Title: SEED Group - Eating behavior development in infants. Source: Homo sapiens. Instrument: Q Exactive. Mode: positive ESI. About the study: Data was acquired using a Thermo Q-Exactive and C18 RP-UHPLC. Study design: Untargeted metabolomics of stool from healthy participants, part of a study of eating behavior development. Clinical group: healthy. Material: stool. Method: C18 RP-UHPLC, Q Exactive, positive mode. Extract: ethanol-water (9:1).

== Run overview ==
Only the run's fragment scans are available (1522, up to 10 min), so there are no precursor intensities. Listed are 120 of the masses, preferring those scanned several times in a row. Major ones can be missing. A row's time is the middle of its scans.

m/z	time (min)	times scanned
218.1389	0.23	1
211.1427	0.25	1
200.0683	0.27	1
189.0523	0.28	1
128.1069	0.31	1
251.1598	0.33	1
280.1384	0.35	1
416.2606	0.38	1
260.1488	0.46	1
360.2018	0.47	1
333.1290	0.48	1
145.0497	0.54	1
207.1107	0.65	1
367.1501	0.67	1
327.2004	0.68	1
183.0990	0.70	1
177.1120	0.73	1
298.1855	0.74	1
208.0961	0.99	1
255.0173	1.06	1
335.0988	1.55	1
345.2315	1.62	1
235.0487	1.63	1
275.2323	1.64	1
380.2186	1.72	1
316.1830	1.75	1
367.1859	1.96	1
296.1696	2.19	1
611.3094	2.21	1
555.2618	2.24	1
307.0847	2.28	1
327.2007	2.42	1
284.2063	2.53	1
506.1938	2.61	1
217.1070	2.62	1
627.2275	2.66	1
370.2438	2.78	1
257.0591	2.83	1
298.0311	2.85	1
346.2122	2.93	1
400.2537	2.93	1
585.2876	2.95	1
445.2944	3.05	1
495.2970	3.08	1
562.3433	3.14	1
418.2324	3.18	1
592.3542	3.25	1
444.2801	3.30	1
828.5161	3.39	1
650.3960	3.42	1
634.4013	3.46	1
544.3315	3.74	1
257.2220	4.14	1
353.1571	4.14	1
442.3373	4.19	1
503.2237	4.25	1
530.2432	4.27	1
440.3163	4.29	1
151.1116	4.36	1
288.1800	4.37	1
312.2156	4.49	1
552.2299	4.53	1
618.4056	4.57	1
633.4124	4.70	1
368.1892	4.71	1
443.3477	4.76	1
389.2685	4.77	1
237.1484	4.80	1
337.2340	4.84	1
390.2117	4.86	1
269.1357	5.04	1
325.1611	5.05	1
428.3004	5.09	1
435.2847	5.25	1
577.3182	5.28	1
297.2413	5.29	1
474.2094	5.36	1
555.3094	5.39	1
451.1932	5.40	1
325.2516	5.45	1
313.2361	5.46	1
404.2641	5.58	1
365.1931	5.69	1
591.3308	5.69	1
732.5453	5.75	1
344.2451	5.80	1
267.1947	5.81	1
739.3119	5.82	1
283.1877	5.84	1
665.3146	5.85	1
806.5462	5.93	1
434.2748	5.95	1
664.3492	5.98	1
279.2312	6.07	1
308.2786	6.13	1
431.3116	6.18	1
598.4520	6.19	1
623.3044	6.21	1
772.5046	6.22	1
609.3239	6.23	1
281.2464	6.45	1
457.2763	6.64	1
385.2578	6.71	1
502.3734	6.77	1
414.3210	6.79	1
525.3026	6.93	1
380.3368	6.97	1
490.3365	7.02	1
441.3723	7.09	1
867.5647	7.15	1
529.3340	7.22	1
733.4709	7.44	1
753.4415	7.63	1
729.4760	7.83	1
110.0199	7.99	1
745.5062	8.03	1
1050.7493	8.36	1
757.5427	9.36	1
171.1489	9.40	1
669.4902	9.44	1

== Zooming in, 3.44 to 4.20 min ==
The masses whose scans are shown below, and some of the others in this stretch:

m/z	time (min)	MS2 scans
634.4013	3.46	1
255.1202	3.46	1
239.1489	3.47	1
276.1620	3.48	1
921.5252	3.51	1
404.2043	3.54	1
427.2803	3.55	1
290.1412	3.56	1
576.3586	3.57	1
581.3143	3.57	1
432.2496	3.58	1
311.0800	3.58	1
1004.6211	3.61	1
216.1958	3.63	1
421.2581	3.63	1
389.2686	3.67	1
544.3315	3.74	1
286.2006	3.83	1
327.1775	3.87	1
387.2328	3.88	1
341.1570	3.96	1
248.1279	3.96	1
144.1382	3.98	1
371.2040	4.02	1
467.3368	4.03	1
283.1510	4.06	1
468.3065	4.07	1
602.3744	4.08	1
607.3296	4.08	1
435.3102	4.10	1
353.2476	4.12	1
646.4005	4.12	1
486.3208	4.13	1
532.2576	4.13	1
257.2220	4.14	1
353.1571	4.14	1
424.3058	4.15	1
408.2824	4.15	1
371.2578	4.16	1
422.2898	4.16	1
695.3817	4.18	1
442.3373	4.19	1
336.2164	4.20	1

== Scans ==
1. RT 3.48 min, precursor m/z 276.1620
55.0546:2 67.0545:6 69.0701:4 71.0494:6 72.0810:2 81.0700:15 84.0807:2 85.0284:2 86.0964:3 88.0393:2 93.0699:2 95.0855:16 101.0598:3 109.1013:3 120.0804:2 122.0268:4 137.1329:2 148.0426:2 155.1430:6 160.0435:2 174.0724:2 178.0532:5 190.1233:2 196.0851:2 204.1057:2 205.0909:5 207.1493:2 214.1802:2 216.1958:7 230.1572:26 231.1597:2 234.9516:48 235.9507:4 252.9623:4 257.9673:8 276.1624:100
Mass differences fit CH2O2 to 230.1572. Low-mass fragments fit 155.1430 C10H19O+, 109.1013 C8H13+, 101.0598 C5H9O2+, 95.0855 C7H11+, 86.0964 C5H12N+, 81.0700 C6H9+, 71.0494 C4H7O+, 69.0701 C5H9+, 67.0545 C5H7+. No formula scored well. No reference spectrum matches.

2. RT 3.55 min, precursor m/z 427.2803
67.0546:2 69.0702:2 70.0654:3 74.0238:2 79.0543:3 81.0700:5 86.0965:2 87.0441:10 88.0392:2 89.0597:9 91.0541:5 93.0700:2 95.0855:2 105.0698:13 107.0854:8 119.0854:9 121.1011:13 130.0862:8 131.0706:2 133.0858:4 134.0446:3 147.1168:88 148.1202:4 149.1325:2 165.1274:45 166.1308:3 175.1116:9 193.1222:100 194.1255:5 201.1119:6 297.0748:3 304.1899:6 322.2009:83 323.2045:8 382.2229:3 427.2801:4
Ion C22H39N2O6+, likely [M+NH4]+ of C22H35NO6; structure open.
Peak assignments: 427.2801 C22H39N2O6+ (precursor); 322.2009 C18H28NO4+; 201.1119 C10H17O4+; 193.1222 C12H17O2+; 175.1116 C12H15O+; 165.1274 C11H17O+; 147.1168 C11H15+; 130.0862 C6H12NO2+; 121.1011 C9H13+; 119.0854 C9H11+; 107.0854 C8H11+; 105.0698 C8H9+; 91.0541 C7H7+; 87.0441 C4H7O2+; 81.0700 C6H9+

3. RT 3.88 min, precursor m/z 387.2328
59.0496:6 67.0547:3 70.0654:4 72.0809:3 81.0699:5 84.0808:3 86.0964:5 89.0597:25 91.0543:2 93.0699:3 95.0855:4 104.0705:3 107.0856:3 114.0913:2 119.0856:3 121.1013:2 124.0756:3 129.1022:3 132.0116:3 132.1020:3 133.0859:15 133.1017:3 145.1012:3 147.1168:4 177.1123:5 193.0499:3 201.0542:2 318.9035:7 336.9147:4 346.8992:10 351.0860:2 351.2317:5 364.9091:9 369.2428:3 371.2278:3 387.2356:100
Low-mass fragments fit 147.1168 C11H15+, 145.1012 C11H13+, 132.1020 C6H14NO2+, 121.1013 C9H13+, 119.0856 C9H11+, 107.0856 C8H11+, 104.0705 C4H10NO2+, 95.0855 C7H11+, 93.0699 C7H9+, 91.0543 C7H7+, 89.0597 C4H9O2+, 86.0964 C5H12N+, 84.0808 C5H10N+, 81.0699 C6H9+, 72.0809 C4H10N+, 70.0654 C4H8N+, 67.0547 C5H7+, 59.0496 C3H7O+. No formula scored well. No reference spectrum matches.

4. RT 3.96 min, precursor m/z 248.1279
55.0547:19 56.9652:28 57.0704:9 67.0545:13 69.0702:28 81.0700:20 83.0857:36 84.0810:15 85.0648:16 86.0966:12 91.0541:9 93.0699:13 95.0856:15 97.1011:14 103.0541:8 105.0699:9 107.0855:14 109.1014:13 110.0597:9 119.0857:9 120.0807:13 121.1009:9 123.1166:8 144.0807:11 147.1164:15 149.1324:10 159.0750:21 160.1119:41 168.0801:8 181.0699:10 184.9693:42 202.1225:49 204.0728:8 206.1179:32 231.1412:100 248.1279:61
Tentative composition C14H18NO3+.
Peak assignments: 248.1279 C14H18NO3+ (precursor); 206.1179 C12H16NO2+ (C2H2O lost); 202.1225 C13H16NO+ (CH2O2 lost); 168.0801 C12H10N+; 160.1119 C11H14N+ (C3H4O3 lost); 149.1324 C11H17+ (C3HNO3 lost); 147.1164 C11H15+; 144.0807 C10H10N+; 123.1166 C9H15+; 121.1009 C9H13+; 120.0807 C8H10N+; 119.0857 C9H11+; 110.0597 C6H8NO+; 109.1014 C8H13+; 107.0855 C8H11+; 105.0699 C8H9+; 103.0541 C8H7+; 97.1011 C7H13+; 95.0856 C7H11+; 93.0699 C7H9+; 91.0541 C7H7+; 86.0966 C5H12N+; 85.0648 C5H9O+; 84.0810 C5H10N+; 83.0857 C6H11+; 81.0700 C6H9+; 69.0702 C5H9+; 67.0545 C5H7+; 57.0704 C4H9+; 55.0547 C4H7+

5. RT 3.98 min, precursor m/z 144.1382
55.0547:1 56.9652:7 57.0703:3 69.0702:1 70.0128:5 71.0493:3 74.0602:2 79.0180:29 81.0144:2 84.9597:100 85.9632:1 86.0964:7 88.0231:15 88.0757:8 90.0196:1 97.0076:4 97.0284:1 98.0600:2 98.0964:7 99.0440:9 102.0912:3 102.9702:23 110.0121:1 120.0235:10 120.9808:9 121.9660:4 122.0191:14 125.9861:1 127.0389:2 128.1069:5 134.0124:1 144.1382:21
Tentative composition C8H18NO+. Much of the strong signal is not assigned to this ion.

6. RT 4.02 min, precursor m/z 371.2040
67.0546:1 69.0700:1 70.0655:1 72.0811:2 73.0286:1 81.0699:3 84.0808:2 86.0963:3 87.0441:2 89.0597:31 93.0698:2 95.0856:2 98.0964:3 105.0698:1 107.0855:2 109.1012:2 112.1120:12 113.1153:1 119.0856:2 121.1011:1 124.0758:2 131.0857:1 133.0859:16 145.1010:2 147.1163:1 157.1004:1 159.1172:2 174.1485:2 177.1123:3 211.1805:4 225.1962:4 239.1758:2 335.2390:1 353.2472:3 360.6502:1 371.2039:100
Tentative composition C22H28NO4+. The selected precursor is its M+1 isotope peak.

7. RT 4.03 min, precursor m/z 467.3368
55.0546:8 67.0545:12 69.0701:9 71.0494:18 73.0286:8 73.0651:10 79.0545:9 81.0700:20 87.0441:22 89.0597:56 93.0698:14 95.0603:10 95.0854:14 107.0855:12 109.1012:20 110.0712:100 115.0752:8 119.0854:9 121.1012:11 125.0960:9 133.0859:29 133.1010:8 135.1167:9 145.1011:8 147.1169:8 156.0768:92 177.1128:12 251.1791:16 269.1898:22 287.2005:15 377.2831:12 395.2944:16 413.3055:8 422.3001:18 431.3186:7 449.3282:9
Ion C27H47O6+, likely [M+H]+ of C27H46O6; structure open. A better scan would help confirm this.
Peak assignments: 449.3282 C27H45O5+ (H2O lost); 413.3055 C27H41O3+ (3 H2O lost); 395.2944 C27H39O2+; 377.2831 C27H37O+; 251.1791 C19H23+; 147.1169 C11H15+; 145.1011 C11H13+; 135.1167 C10H15+; 125.0960 C8H13O+; 121.1012 C9H13+; 119.0854 C9H11+; 115.0752 C6H11O2+; 109.1012 C8H13+; 107.0855 C8H11+; 95.0854 C7H11+; 93.0698 C7H9+; 87.0441 C4H7O2+; 81.0700 C6H9+; 79.0545 C6H7+; 73.0651 C4H9O+; 73.0286 C3H5O2+; 71.0494 C4H7O+; 69.0701 C5H9+; 67.0545 C5H7+; 55.0546 C4H7+

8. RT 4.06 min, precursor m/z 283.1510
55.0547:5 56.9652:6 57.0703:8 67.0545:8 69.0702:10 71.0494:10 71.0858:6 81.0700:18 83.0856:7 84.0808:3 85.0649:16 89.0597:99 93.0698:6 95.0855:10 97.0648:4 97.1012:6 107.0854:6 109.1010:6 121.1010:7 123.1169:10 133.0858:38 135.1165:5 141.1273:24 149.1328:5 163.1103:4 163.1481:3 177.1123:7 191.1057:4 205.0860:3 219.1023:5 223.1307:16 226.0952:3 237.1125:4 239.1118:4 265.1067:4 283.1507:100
Tentative composition C13H24NaO5+.
Peak assignments: 283.1507 C13H24NaO5+ (precursor); 223.1307 C11H20NaO3+ (C2H4O2 lost); 177.1123 C8H17O4+; 149.1328 C11H17+; 141.1273 C9H17O+; 135.1165 C10H15+; 123.1169 C9H15+; 121.1010 C9H13+; 109.1010 C8H13+; 107.0854 C8H11+; 97.1012 C7H13+; 95.0855 C7H11+; 93.0698 C7H9+; 89.0597 C4H9O2+; 85.0649 C5H9O+; 83.0856 C6H11+; 81.0700 C6H9+; 71.0858 C5H11+; 71.0494 C4H7O+; 69.0702 C5H9+; 67.0545 C5H7+; 57.0703 C4H9+; 55.0547 C4H7+

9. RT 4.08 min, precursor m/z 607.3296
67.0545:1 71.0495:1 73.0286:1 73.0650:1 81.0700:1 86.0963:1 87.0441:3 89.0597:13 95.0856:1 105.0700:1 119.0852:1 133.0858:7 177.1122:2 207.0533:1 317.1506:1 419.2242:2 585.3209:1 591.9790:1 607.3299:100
Tentative composition C29H51O13+. A better scan would help confirm this.
Peak assignments: 607.3299 C29H51O13+ (precursor); 177.1122 C8H17O4+; 105.0700 C8H9+; 95.0856 C7H11+; 89.0597 C4H9O2+; 87.0441 C4H7O2+; 81.0700 C6H9+; 73.0650 C4H9O+; 73.0286 C3H5O2+; 71.0495 C4H7O+; 67.0545 C5H7+
Structure candidates for C29H50O13 [M+H]+, most likely first: O=Cc1ccc(OCCOCCOCCOCCOCCOCCOCCOCCOCCOCCOCCO)cc1 (0.15); not listed (0.85)

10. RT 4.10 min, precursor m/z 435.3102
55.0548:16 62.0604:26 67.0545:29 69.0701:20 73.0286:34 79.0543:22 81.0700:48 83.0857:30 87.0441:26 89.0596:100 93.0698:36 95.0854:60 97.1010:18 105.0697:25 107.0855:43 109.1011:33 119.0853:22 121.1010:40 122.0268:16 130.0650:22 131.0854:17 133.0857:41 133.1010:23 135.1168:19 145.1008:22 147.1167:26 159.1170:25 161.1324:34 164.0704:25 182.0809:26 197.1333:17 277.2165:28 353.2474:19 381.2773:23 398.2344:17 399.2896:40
Mass differences fit 2 H2O to 399.2896, 3 H2O to 381.2773. Low-mass fragments fit 161.1324 C12H17+, 159.1170 C12H15+, 147.1167 C11H15+, 145.1008 C11H13+, 135.1168 C10H15+, 131.0854 C10H11+, 130.0650 C9H8N+, 121.1010 C9H13+, 119.0853 C9H11+, 109.1011 C8H13+, 107.0855 C8H11+, 105.0697 C8H9+, 97.1010 C7H13+, 95.0854 C7H11+, 93.0698 C7H9+, 89.0596 C4H9O2+, 87.0441 C4H7O2+, 83.0857 C6H11+, 81.0700 C6H9+, 79.0543 C6H7+, 73.0286 C3H5O2+, 69.0701 C5H9+, 67.0545 C5H7+, 62.0604 C2H8NO+, 55.0548 C4H7+. No formula scored well. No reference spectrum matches.

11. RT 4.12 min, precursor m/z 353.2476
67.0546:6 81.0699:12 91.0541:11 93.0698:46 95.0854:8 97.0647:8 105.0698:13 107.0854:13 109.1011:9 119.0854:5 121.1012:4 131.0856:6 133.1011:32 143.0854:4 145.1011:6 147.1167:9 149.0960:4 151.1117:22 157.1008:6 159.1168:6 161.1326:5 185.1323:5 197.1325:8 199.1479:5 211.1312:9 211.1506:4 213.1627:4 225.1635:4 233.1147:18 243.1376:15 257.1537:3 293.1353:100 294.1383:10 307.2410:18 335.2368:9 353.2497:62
Ion C24H33O2+, likely [M+H-2H2O]+ of C24H36O4; structure open. Likely class: Steroids and steroid derivatives. A better scan would help confirm this.
Peak assignments: 353.2497 C24H33O2+ (precursor); 335.2368 C24H31O+ (H2O lost); 307.2410 C23H31+ (CH2O2 lost); 243.1376 C16H19O2+; 199.1479 C15H19+; 197.1325 C15H17+; 185.1323 C14H17+; 161.1326 C12H17+; 159.1168 C12H15+; 157.1008 C12H13+; 151.1117 C10H15O+; 149.0960 C10H13O+; 147.1167 C11H15+; 145.1011 C11H13+; 131.0856 C10H11+; 121.1012 C9H13+; 119.0854 C9H11+; 109.1011 C8H13+; 107.0854 C8H11+; 105.0698 C8H9+; 97.0647 C6H9O+; 95.0854 C7H11+; 93.0698 C7H9+; 91.0541 C7H7+; 81.0699 C6H9+; 67.0546 C5H7+

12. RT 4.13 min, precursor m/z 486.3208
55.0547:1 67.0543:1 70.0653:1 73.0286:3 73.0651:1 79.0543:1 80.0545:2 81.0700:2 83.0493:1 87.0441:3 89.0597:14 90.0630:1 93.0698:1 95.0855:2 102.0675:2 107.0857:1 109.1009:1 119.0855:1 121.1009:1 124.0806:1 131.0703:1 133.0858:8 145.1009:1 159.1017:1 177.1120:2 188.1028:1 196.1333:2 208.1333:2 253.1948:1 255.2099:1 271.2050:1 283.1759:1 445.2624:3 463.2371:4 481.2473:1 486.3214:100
Tentative composition C29H44NO5+. A better scan would help confirm this.
Peak assignments: 486.3214 C29H44NO5+ (precursor); 271.2050 C19H27O+; 255.2099 C19H27+; 253.1948 C19H25+; 208.1333 C12H18NO2+; 196.1333 C11H18NO2+; 159.1017 C8H15O3+; 145.1009 C11H13+; 131.0703 C6H11O3+; 121.1009 C9H13+; 119.0855 C9H11+; 109.1009 C8H13+; 107.0857 C8H11+; 95.0855 C7H11+; 93.0698 C7H9+; 87.0441 C4H7O2+; 83.0493 C5H7O+; 81.0700 C6H9+; 79.0543 C6H7+; 73.0651 C4H9O+; 73.0286 C3H5O2+; 70.0653 C4H8N+; 67.0543 C5H7+; 55.0547 C4H7+

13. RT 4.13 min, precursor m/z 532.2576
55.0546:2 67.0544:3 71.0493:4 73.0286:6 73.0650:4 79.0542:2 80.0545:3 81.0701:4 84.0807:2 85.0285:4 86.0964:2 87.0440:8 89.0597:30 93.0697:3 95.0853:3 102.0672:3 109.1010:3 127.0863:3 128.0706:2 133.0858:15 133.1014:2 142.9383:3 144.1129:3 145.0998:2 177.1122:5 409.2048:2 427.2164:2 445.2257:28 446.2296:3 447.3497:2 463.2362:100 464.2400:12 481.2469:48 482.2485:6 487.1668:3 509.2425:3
Tentative formulas, best first: C25H42NO9S+ 0.64. Assuming C25H42NO9S+: fragment formulas: 463.2362 C22H39O8S+, 445.2257 C22H37O7S+, 177.1122 C8H17O4+, 89.0597 C4H9O2+, 87.0440 C4H7O2+, 73.0650 C4H9O+, 73.0286 C3H5O2+, 71.0493 C4H7O+. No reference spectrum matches.

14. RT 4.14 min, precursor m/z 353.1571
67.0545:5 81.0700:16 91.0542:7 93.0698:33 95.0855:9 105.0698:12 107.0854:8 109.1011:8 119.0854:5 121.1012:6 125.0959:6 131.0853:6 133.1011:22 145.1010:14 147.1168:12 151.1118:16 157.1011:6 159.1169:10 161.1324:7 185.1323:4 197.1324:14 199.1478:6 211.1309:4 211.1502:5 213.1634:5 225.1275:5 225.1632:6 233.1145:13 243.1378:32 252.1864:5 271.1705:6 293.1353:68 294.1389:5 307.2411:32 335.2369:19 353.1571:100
Tentative composition C16H26NaO7+.
Peak assignments: 353.1571 C16H26NaO7+ (precursor); 293.1353 C14H22NaO5+ (C2H4O2 lost); 233.1145 C12H18NaO3+; 211.1309 C10H20NaO3+; 199.1478 C15H19+; 197.1324 C15H17+; 185.1323 C14H17+; 161.1324 C12H17+; 159.1169 C12H15+; 157.1011 C12H13+; 151.1118 C10H15O+; 147.1168 C11H15+; 145.1010 C11H13+; 131.0853 C10H11+; 125.0959 C8H13O+; 121.1012 C9H13+; 119.0854 C9H11+; 109.1011 C8H13+; 107.0854 C8H11+; 105.0698 C8H9+; 95.0855 C7H11+; 93.0698 C7H9+; 91.0542 C7H7+; 81.0700 C6H9+; 67.0545 C5H7+

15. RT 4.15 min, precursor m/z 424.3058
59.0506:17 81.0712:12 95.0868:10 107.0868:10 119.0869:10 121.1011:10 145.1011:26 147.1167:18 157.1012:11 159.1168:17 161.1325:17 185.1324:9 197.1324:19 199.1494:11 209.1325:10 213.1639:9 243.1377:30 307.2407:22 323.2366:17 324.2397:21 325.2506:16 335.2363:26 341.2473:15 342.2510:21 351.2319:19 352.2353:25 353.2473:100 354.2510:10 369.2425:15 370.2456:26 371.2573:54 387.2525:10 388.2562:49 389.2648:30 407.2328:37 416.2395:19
[M+NH4]+ of C24H38O5; a weak lead is 3-alpha-7-beta-12-keto, CC(CCC(=O)O)C1CCC2C3C(O)CC4CC(O)CCC4(C)C3CC(=O)C12C or something close to it. Likely class: Steroids and steroid derivatives.
Peak assignments: 371.2573 C24H35O3+ (2 H2O + NH3 lost); 353.2473 C24H33O2+; 341.2473 C23H33O2+; 335.2363 C24H31O+; 325.2506 C23H33O+; 323.2366 C23H31O+; 307.2407 C23H31+; 213.1639 C16H21+; 209.1325 C16H17+; 197.1324 C15H17+; 185.1324 C14H17+; 161.1325 C12H17+; 159.1168 C12H15+; 157.1012 C12H13+; 147.1167 C11H15+; 145.1011 C11H13+; 121.1011 C9H13+
Structure candidates for C24H38O5 [M+NH4]+, most likely first: 3-alpha-7-beta-12-keto, CC(CCC(=O)O)C1CCC2C3C(O)CC4CC(O)CCC4(C)C3CC(=O)C12C (0.35); 7-Ketodeoxycholic acid, CC(CCC(=O)O)C1CCC2C3C(=O)CC4CC(O)CCC4(C)C3CC(O)C12C (0.06); CC(CCC(=O)O)C1CCC2C3C(=CC(O)C12C)C1(C)CCC(O)CC1CC3O (0.05); not listed (0.54)

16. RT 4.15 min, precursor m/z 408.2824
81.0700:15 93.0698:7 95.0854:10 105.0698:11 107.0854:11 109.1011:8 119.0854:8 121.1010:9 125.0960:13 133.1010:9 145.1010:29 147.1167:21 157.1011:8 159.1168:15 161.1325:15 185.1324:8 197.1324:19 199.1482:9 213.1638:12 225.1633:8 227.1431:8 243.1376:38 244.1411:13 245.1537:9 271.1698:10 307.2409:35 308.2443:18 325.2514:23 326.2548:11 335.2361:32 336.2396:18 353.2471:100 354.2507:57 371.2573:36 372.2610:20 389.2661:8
Likely 3-alpha-7-beta-12-keto, CC(CCC(=O)O)C1CCC2C3C(O)CC4CC(O)CCC4(C)C3CC(=O)C12C or a close isomer (C24H38O5, [M+H]+). Likely class: Steroids and steroid derivatives. The selected precursor is its M+1 isotope peak.

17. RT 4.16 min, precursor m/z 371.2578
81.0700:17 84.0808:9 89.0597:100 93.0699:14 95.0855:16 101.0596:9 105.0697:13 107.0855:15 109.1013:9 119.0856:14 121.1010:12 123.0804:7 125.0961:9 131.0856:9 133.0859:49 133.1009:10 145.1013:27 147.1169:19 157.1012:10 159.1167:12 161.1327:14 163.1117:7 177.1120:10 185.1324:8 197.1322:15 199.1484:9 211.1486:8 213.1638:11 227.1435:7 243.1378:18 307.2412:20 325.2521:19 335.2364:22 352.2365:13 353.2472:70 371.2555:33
Appears at about the same time as scan 15, and the two masses fit one molecule, C24H38O5, as [M+NH4]+ there and [M+H-2H2O]+ here. That would make the ion C24H35O3+.
Peak assignments: 371.2555 C24H35O3+ (precursor); 353.2472 C24H33O2+ (H2O lost); 335.2364 C24H31O+ (2 H2O lost); 325.2521 C23H33O+ (CH2O2 lost); 307.2412 C23H31+ (CH2O2 + H2O lost); 243.1378 C16H19O2+; 227.1435 C16H19O+; 213.1638 C16H21+; 211.1486 C16H19+; 199.1484 C15H19+; 197.1322 C15H17+; 185.1324 C14H17+; 163.1117 C11H15O+; 161.1327 C12H17+; 159.1167 C12H15+; 157.1012 C12H13+; 147.1169 C11H15+; 145.1013 C11H13+; 131.0856 C10H11+; 125.0961 C8H13O+; 123.0804 C8H11O+; 121.1010 C9H13+; 119.0856 C9H11+; 109.1013 C8H13+; 107.0855 C8H11+; 105.0697 C8H9+; 101.0596 C5H9O2+; 95.0855 C7H11+; 93.0699 C7H9+; 81.0700 C6H9+

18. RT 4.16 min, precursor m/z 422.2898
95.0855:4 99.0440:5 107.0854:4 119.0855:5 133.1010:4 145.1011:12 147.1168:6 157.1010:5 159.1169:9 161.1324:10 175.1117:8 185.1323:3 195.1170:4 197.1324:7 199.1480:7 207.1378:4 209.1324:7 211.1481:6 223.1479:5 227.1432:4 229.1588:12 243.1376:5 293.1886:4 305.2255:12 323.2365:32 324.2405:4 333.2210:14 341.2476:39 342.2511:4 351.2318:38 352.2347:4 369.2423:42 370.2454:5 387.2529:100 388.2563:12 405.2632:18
[M+NH4]+ of C24H36O5; a weak lead is 3a-7,12-diketo-cholanic-acid, CC(CCC(=O)O)C1CCC2C3C(=O)CC4CC(O)CCC4(C)C3CC(=O)C12C or something close to it. Likely class: Steroids and steroid derivatives.
Peak assignments: 405.2632 C24H37O5+ (NH3 lost); 387.2529 C24H35O4+ (H2O + NH3 lost); 369.2423 C24H33O3+ (2 H2O + NH3 lost); 351.2318 C24H31O2+; 341.2476 C23H33O2+; 333.2210 C24H29O+; 323.2365 C23H31O+; 305.2255 C23H29+; 293.1886 C21H25O+; 229.1588 C16H21O+; 227.1432 C16H19O+; 223.1479 C17H19+; 211.1481 C16H19+; 209.1324 C16H17+; 199.1480 C15H19+; 197.1324 C15H17+; 195.1170 C15H15+; 175.1117 C12H15O+; 161.1324 C12H17+; 159.1169 C12H15+; 157.1010 C12H13+; 147.1168 C11H15+; 145.1011 C11H13+; 119.0855 C9H11+; 107.0854 C8H11+; 99.0440 C5H7O2+
Structure candidates for C24H36O5 [M+NH4]+, most likely first: 3a-7,12-diketo-cholanic-acid, CC(CCC(=O)O)C1CCC2C3C(=O)CC4CC(O)CCC4(C)C3CC(=O)C12C (0.34); 3alpha-Hydroxy-1,7-dioxo-5beta-cholan-24-oic Acid, CC(CCC(=O)O)C1CCC2C3C(=O)CC4CC(O)CC(=O)C4(C)C3CCC12C (0.05); CC(CCC(=O)O)C1CCC2C3CC(=O)C4CC(=O)CCC4(C)C3CC(O)C12C (0.03); not listed (0.58)

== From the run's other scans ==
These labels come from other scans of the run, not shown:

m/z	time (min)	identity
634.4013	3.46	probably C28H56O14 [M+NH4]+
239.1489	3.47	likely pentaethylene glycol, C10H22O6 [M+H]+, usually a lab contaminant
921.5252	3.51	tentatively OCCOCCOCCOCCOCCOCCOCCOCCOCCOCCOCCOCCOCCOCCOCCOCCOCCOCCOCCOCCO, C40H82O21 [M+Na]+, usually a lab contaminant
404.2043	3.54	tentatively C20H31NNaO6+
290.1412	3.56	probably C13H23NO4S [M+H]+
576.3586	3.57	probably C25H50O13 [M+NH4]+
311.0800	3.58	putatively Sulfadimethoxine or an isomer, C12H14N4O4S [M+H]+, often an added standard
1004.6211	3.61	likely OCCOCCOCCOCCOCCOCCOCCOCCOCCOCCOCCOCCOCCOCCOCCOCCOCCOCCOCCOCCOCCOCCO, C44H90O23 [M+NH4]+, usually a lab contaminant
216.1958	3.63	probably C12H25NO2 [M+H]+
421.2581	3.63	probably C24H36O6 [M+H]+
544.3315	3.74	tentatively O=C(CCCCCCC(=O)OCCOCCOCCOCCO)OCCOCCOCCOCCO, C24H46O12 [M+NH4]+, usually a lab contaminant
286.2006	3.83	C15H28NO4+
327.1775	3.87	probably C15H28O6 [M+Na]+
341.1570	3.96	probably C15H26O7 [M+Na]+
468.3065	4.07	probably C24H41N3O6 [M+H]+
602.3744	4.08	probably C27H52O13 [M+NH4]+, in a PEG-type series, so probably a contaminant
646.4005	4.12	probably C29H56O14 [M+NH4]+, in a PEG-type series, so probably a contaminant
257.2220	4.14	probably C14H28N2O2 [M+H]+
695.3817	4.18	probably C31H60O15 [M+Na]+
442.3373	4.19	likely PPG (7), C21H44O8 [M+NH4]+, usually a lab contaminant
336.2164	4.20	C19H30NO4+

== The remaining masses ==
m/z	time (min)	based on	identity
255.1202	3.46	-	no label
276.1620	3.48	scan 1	no label
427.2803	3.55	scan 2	probably C22H35NO6 [M+NH4]+
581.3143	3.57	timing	probably [M+Na]+ of the molecule that gives 576.3586 (C25H50O13)
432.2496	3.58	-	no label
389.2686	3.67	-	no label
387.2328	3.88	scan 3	no label
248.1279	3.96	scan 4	tentatively C14H18NO3+
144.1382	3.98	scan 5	tentatively C8H18NO+ (the spectrum may be mixed)
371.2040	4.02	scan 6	perhaps an isotope peak of C22H28NO4+
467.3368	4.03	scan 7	probably C27H46O6 [M+H]+
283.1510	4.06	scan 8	tentatively C13H24NaO5+
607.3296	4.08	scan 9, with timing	tentatively C29H51O13+, though it may just be [M+Na]+ of the molecule that gives 602.3744 (C27H52O13)
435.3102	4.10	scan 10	no label
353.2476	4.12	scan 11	probably C24H36O4 [M+H-2H2O]+
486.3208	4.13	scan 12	tentatively C29H44NO5+
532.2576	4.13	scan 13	no label
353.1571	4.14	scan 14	tentatively C16H26NaO7+
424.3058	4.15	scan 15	tentatively 3-alpha-7-beta-12-keto or an isomer, C24H38O5 [M+NH4]+
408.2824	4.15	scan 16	perhaps an isotope peak of C24H39O5+
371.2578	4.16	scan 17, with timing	probably [M+H-2H2O]+ of the molecule that gives 424.3058 (tentatively 3-alpha-7-beta-12-keto or an isomer)
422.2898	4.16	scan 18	tentatively 3a-7,12-diketo-cholanic-acid or an isomer, C24H36O5 [M+NH4]+

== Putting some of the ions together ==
- At 3.57 min, 2 masses probably come from one molecule, C25H50O13: 576.3586 [M+NH4]+ and 581.3143 [M+Na]+.
- At 4.15 min, 2 masses probably come from one molecule, tentatively 3-alpha-7-beta-12-keto or an isomer (C24H38O5): 424.3058 [M+NH4]+ and 371.2578 [M+H-2H2O]+.